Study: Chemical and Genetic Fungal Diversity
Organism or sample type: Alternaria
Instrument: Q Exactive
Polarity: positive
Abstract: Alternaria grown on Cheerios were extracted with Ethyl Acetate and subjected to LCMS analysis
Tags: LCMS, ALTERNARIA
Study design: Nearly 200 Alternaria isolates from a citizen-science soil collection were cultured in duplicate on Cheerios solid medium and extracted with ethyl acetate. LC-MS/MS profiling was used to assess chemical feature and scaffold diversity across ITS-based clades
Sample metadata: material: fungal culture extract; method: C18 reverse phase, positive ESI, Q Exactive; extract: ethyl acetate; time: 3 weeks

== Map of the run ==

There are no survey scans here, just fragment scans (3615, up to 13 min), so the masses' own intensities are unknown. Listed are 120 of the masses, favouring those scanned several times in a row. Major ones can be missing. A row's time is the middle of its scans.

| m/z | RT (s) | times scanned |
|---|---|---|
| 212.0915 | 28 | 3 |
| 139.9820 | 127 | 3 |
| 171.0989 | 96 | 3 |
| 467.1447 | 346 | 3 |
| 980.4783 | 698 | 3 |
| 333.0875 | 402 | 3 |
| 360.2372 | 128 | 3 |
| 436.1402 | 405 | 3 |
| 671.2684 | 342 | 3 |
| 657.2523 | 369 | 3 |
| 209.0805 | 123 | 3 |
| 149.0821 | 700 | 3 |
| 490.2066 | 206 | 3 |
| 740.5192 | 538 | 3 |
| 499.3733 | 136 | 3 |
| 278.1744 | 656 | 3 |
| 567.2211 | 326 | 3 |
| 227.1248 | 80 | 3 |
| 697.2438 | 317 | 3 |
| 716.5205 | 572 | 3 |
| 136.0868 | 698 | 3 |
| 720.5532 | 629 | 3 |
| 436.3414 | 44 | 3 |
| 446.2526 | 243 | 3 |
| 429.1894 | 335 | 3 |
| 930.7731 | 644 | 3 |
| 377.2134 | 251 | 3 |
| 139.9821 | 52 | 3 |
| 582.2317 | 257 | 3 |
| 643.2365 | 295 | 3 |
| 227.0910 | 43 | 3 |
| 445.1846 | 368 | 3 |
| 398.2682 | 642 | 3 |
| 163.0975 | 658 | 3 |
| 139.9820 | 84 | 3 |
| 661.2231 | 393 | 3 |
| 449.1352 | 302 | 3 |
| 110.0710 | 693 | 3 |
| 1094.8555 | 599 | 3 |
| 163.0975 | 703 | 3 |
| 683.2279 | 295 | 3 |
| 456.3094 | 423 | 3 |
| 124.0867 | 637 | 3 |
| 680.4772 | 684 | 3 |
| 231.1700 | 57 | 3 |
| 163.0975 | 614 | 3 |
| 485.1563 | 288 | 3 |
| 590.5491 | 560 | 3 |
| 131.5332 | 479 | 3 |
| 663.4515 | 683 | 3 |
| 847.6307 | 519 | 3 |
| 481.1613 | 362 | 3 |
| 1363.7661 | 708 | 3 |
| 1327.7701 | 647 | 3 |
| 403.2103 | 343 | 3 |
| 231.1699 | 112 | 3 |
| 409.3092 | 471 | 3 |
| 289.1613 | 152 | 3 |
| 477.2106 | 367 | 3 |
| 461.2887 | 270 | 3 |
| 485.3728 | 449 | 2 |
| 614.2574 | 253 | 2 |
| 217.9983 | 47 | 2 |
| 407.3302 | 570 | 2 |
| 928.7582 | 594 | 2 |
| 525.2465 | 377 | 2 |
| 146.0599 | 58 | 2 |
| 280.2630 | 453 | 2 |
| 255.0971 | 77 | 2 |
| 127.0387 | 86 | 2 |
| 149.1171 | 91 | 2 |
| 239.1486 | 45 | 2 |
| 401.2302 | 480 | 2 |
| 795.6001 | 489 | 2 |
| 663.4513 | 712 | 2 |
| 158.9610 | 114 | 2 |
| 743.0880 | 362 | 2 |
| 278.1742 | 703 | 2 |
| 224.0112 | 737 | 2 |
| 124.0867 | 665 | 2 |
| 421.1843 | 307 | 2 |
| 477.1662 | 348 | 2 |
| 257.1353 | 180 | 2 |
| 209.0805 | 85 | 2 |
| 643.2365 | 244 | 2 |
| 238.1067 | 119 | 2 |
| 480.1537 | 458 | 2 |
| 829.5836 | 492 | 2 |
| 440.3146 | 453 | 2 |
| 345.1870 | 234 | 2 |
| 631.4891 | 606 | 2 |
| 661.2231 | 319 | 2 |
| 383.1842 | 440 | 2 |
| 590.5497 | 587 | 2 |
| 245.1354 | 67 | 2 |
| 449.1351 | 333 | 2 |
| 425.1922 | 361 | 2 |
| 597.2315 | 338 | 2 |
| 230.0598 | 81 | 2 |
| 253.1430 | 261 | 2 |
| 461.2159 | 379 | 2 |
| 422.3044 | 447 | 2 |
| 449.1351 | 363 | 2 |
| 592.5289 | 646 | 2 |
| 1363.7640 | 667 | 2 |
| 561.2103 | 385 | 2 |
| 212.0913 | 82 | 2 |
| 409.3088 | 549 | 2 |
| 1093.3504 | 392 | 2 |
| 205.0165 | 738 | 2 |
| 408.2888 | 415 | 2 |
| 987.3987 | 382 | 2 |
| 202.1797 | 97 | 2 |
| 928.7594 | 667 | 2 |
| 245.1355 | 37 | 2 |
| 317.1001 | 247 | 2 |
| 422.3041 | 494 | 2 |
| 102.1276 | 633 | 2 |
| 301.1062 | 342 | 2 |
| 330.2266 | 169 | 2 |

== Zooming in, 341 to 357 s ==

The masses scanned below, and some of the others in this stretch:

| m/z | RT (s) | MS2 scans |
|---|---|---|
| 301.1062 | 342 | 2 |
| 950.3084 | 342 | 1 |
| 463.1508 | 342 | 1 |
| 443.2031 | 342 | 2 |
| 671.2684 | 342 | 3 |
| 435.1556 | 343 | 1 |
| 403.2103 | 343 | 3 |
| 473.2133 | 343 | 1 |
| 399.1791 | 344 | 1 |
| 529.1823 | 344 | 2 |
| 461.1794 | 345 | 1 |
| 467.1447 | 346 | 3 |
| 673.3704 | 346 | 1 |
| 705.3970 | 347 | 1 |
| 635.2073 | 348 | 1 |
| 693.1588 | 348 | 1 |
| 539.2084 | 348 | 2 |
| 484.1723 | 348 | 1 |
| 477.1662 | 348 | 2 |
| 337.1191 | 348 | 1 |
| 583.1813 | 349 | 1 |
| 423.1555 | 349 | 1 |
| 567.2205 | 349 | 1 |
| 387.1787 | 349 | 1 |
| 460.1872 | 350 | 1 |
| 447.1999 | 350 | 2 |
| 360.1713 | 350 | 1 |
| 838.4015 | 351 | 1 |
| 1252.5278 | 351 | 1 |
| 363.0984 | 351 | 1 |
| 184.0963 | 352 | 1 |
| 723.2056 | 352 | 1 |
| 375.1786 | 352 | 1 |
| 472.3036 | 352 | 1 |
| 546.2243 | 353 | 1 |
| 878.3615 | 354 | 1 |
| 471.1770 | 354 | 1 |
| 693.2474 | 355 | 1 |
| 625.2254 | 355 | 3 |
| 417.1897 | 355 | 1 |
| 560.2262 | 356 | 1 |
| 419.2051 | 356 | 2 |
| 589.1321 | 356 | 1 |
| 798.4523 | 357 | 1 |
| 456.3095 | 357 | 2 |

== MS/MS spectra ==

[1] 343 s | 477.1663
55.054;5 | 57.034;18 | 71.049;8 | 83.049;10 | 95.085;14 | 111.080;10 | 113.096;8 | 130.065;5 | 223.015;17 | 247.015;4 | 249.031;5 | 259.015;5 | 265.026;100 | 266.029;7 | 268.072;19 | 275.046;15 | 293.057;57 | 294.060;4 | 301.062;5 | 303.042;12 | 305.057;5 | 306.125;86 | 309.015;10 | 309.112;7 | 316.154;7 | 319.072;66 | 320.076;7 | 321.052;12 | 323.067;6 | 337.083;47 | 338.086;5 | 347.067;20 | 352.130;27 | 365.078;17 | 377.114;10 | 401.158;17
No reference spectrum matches. Ranked ion formulas (unconfirmed): C24H30O8P+ 0.30. By mass alone: 111.080 C7H11O+, 95.085 C7H11+, 83.049 C5H7O+, 71.049 C4H7O+, 57.034 C3H5O+.

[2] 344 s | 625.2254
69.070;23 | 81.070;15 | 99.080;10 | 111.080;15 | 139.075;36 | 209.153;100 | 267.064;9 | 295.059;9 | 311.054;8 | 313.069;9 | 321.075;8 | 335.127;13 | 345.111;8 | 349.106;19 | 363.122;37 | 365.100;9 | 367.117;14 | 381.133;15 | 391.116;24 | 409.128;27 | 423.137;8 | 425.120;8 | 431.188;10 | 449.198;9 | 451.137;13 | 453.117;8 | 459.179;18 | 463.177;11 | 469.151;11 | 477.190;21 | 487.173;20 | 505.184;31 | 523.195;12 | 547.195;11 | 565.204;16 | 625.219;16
Assigned product ions: 505.184 C29H29O8+, 363.122 C22H19O5+, 209.153 C13H21O2+, 139.075 C8H11O2+. Ion C33H37O12+, likely [M+H]+ of C33H36O12; structure open.

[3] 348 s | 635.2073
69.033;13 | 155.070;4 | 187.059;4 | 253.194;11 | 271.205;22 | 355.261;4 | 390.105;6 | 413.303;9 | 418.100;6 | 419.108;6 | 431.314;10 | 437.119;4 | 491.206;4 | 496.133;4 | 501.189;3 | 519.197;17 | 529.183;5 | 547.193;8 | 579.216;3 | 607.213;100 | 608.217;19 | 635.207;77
Best ion formula, uncertain: C32H36NaO12+. This ion alone may not settle the call.

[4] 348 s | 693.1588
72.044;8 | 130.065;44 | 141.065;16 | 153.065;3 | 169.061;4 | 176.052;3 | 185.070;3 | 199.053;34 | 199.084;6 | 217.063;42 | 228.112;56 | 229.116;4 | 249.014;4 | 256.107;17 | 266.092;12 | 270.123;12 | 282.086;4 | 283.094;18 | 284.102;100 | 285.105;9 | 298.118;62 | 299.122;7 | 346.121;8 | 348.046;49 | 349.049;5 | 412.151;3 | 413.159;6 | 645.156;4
Assigned ions: 645.156 C31H29N6O6S2+, 141.065 C6H9N2O2+, 130.065 C9H8N+, 72.044 C3H6NO+. Ion C32H33N6O6S3+, likely [M+H]+ of C32H32N6O6S3; structure open. Likely class: Indoles and derivatives.

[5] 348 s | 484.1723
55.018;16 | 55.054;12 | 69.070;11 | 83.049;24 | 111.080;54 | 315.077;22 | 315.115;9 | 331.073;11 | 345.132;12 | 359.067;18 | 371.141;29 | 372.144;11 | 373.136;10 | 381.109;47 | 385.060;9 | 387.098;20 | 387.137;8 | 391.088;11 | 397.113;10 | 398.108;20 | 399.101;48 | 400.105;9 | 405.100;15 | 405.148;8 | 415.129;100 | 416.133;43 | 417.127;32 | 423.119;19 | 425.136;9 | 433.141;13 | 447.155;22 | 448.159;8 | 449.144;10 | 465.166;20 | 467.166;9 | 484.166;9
Best ion formula, uncertain: C23H31ClNO8+. This ion alone may not settle the call.

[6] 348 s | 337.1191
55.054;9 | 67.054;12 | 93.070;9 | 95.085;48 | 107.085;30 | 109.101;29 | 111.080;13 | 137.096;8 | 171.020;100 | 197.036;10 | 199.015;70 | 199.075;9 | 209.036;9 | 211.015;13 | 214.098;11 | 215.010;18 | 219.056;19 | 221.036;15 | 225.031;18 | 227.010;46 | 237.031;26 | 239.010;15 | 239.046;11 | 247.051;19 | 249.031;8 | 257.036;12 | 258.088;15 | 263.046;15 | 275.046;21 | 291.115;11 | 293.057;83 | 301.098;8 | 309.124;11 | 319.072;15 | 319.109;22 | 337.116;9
Fragment formulas: 293.057 C15H14ClO4+, 171.020 C8H8ClO2+. Ion C18H22ClO4+, likely [M+H]+ of C18H21ClO4; structure open.

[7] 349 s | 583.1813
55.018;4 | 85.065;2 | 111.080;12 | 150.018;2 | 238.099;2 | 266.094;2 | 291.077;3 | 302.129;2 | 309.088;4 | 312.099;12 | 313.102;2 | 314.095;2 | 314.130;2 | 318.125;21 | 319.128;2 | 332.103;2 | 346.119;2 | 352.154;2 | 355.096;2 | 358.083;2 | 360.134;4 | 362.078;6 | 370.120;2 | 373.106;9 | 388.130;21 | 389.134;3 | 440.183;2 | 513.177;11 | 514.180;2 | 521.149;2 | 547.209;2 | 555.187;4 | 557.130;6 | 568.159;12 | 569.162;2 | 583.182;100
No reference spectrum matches. Formula: undetermined. Neutral losses: CO to 555.187. By mass alone: 111.080 C7H11O+, 85.065 C5H9O+, 55.018 C3H3O+.

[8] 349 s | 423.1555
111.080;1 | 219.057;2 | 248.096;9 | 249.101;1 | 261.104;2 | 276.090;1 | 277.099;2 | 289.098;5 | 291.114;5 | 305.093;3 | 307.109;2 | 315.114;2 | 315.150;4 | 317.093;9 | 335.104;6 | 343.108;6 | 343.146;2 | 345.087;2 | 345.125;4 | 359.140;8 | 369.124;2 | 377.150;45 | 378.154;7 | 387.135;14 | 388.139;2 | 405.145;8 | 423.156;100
Fragments: 387.135 C22H24ClO4+, 377.150 C21H26ClO4+. Ion C22H28ClO6+, likely [M+H]+ of C22H27ClO6; structure open.

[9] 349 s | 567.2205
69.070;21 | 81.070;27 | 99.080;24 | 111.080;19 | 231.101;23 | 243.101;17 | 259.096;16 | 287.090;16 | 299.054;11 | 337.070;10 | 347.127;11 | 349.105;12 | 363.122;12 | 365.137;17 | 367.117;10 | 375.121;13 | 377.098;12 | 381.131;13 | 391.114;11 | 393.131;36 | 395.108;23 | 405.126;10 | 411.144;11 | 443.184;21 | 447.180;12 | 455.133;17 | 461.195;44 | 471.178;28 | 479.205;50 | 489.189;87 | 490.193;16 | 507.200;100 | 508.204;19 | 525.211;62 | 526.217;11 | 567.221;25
Composition C31H35O10+; not identified further.

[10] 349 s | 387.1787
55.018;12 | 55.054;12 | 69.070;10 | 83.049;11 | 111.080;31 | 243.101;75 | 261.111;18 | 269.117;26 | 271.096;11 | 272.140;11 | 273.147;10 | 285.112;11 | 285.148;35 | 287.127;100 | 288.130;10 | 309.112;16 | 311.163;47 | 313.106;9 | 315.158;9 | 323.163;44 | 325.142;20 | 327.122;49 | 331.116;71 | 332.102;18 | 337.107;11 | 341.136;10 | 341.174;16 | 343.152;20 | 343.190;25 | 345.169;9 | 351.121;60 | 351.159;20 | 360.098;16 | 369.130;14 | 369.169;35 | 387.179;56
Fragment formulas: 331.116 C18H19O6+, 327.122 C19H19O5+, 287.127 C17H19O4+, 243.101 C15H15O3+. Composition C22H27O6+; not identified further.

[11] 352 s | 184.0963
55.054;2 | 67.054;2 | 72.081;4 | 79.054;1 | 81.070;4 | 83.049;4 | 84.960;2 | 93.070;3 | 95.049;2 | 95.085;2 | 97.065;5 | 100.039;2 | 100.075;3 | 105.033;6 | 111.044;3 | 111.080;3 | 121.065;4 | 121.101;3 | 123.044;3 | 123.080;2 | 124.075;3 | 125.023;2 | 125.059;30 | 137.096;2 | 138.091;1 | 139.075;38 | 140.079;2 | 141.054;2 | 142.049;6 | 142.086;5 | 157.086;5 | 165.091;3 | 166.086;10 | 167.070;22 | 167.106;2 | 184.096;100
Ion C9H14NO3+, likely [M+H]+ of C9H13NO3; structure open.
Chance of each structure for C9H13NO3 [M+H]+:
0.15 3-Aipta, CC(=O)C1=C(O)C(C(C)C)NC1=O
0.85 something else

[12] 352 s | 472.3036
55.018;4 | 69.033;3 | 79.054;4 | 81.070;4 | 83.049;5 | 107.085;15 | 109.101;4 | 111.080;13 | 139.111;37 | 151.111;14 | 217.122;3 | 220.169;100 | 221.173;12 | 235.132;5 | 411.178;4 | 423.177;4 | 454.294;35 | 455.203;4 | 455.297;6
Best ion formula, uncertain: C28H42NO5+.

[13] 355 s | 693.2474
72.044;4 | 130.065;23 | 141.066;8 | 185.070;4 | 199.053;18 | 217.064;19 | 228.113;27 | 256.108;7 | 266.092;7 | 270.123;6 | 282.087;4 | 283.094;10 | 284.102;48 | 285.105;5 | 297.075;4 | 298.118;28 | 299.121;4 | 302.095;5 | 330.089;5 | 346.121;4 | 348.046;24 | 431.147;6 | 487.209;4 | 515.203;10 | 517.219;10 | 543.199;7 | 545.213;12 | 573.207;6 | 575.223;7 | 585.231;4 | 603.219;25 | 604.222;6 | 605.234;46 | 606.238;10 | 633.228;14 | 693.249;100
Best ion formula, uncertain: C35H42NaO13+. This ion alone may not settle the call.

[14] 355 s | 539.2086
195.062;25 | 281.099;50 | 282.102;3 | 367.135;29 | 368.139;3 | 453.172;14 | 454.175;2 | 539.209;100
Composition C24H36NaO12+; not identified further.

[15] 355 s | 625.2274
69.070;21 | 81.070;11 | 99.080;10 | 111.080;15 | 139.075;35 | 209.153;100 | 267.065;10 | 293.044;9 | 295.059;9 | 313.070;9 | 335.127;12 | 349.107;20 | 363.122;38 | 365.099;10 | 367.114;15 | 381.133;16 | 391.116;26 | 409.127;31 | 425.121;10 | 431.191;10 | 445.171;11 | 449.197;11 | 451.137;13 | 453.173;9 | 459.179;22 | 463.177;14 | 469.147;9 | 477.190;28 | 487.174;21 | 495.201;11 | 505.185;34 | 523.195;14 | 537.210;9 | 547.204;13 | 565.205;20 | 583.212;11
Ion C33H37O12+, likely [M+H]+ of C33H36O12; structure open.

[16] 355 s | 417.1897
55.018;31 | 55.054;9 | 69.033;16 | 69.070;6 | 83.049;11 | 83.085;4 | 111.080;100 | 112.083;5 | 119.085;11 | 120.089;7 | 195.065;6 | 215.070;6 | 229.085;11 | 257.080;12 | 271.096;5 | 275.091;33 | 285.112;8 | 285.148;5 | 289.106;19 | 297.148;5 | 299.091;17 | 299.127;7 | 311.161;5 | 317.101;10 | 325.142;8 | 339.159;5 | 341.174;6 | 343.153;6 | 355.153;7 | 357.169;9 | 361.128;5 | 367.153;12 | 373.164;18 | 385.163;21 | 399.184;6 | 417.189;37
Ion C23H29O7+, likely [M+H]+ of C23H28O7; structure open.

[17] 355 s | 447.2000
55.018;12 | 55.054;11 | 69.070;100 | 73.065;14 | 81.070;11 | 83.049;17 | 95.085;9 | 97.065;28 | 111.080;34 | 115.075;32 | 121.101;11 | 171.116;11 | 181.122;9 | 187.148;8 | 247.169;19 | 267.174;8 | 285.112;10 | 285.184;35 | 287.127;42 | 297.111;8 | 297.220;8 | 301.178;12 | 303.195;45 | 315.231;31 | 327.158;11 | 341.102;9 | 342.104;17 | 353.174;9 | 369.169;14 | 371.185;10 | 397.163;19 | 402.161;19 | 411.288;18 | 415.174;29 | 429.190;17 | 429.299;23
Ion C24H31O8+, likely [M+H]+ of C24H30O8; structure open.

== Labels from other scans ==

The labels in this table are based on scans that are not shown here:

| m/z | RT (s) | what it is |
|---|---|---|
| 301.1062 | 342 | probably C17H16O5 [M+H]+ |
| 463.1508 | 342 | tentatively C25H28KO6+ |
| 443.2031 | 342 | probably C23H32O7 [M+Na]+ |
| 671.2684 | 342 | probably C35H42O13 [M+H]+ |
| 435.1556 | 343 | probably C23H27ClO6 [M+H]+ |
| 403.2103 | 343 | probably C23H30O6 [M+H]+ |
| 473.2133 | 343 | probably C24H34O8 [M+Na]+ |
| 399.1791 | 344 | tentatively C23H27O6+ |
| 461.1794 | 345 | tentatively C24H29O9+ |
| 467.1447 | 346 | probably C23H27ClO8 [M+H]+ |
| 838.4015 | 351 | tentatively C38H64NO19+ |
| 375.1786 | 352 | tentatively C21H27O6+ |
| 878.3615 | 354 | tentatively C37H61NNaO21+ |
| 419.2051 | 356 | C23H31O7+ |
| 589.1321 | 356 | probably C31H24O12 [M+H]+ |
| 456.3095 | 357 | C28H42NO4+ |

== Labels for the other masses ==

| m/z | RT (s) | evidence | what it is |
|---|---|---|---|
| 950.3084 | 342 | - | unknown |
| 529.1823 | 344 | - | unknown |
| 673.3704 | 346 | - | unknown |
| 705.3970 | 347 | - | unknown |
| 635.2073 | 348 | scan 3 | tentatively C32H36NaO12+ |
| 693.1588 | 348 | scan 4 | probably C32H32N6O6S3 [M+H]+ |
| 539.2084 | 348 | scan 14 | C24H36NaO12+ |
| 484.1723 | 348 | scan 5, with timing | probably [M+NH4]+ of the molecule that gives 467.1447 (C23H27ClO8) |
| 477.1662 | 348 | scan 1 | unknown |
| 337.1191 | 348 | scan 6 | probably C18H21ClO4 [M+H]+ |
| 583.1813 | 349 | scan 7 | unknown |
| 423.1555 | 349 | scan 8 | probably C22H27ClO6 [M+H]+ |
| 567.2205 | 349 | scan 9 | C31H35O10+ |
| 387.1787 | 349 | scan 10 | C22H27O6+ |
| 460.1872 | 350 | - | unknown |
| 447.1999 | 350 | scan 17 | probably C24H30O8 [M+H]+ |
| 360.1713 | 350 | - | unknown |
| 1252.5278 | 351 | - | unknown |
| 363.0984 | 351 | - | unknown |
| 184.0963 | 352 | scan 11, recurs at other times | probably C9H13NO3 [M+H]+ (perhaps background, or a peak's tail) |
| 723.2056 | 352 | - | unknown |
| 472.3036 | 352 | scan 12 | tentatively C28H42NO5+ |
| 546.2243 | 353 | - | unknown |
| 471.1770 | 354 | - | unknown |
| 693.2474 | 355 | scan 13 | tentatively C35H42NaO13+ |
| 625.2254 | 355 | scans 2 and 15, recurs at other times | probably C33H36O12 [M+H]+ (perhaps background, or a peak's tail) |
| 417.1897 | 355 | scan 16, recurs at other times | probably C23H28O7 [M+H]+ (perhaps background, or a peak's tail) |
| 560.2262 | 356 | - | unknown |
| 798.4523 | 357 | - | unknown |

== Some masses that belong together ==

- At 346 s, 2 masses probably come from one molecule, C23H27ClO8: 467.1447 [M+H]+ and 484.1723 [M+NH4]+.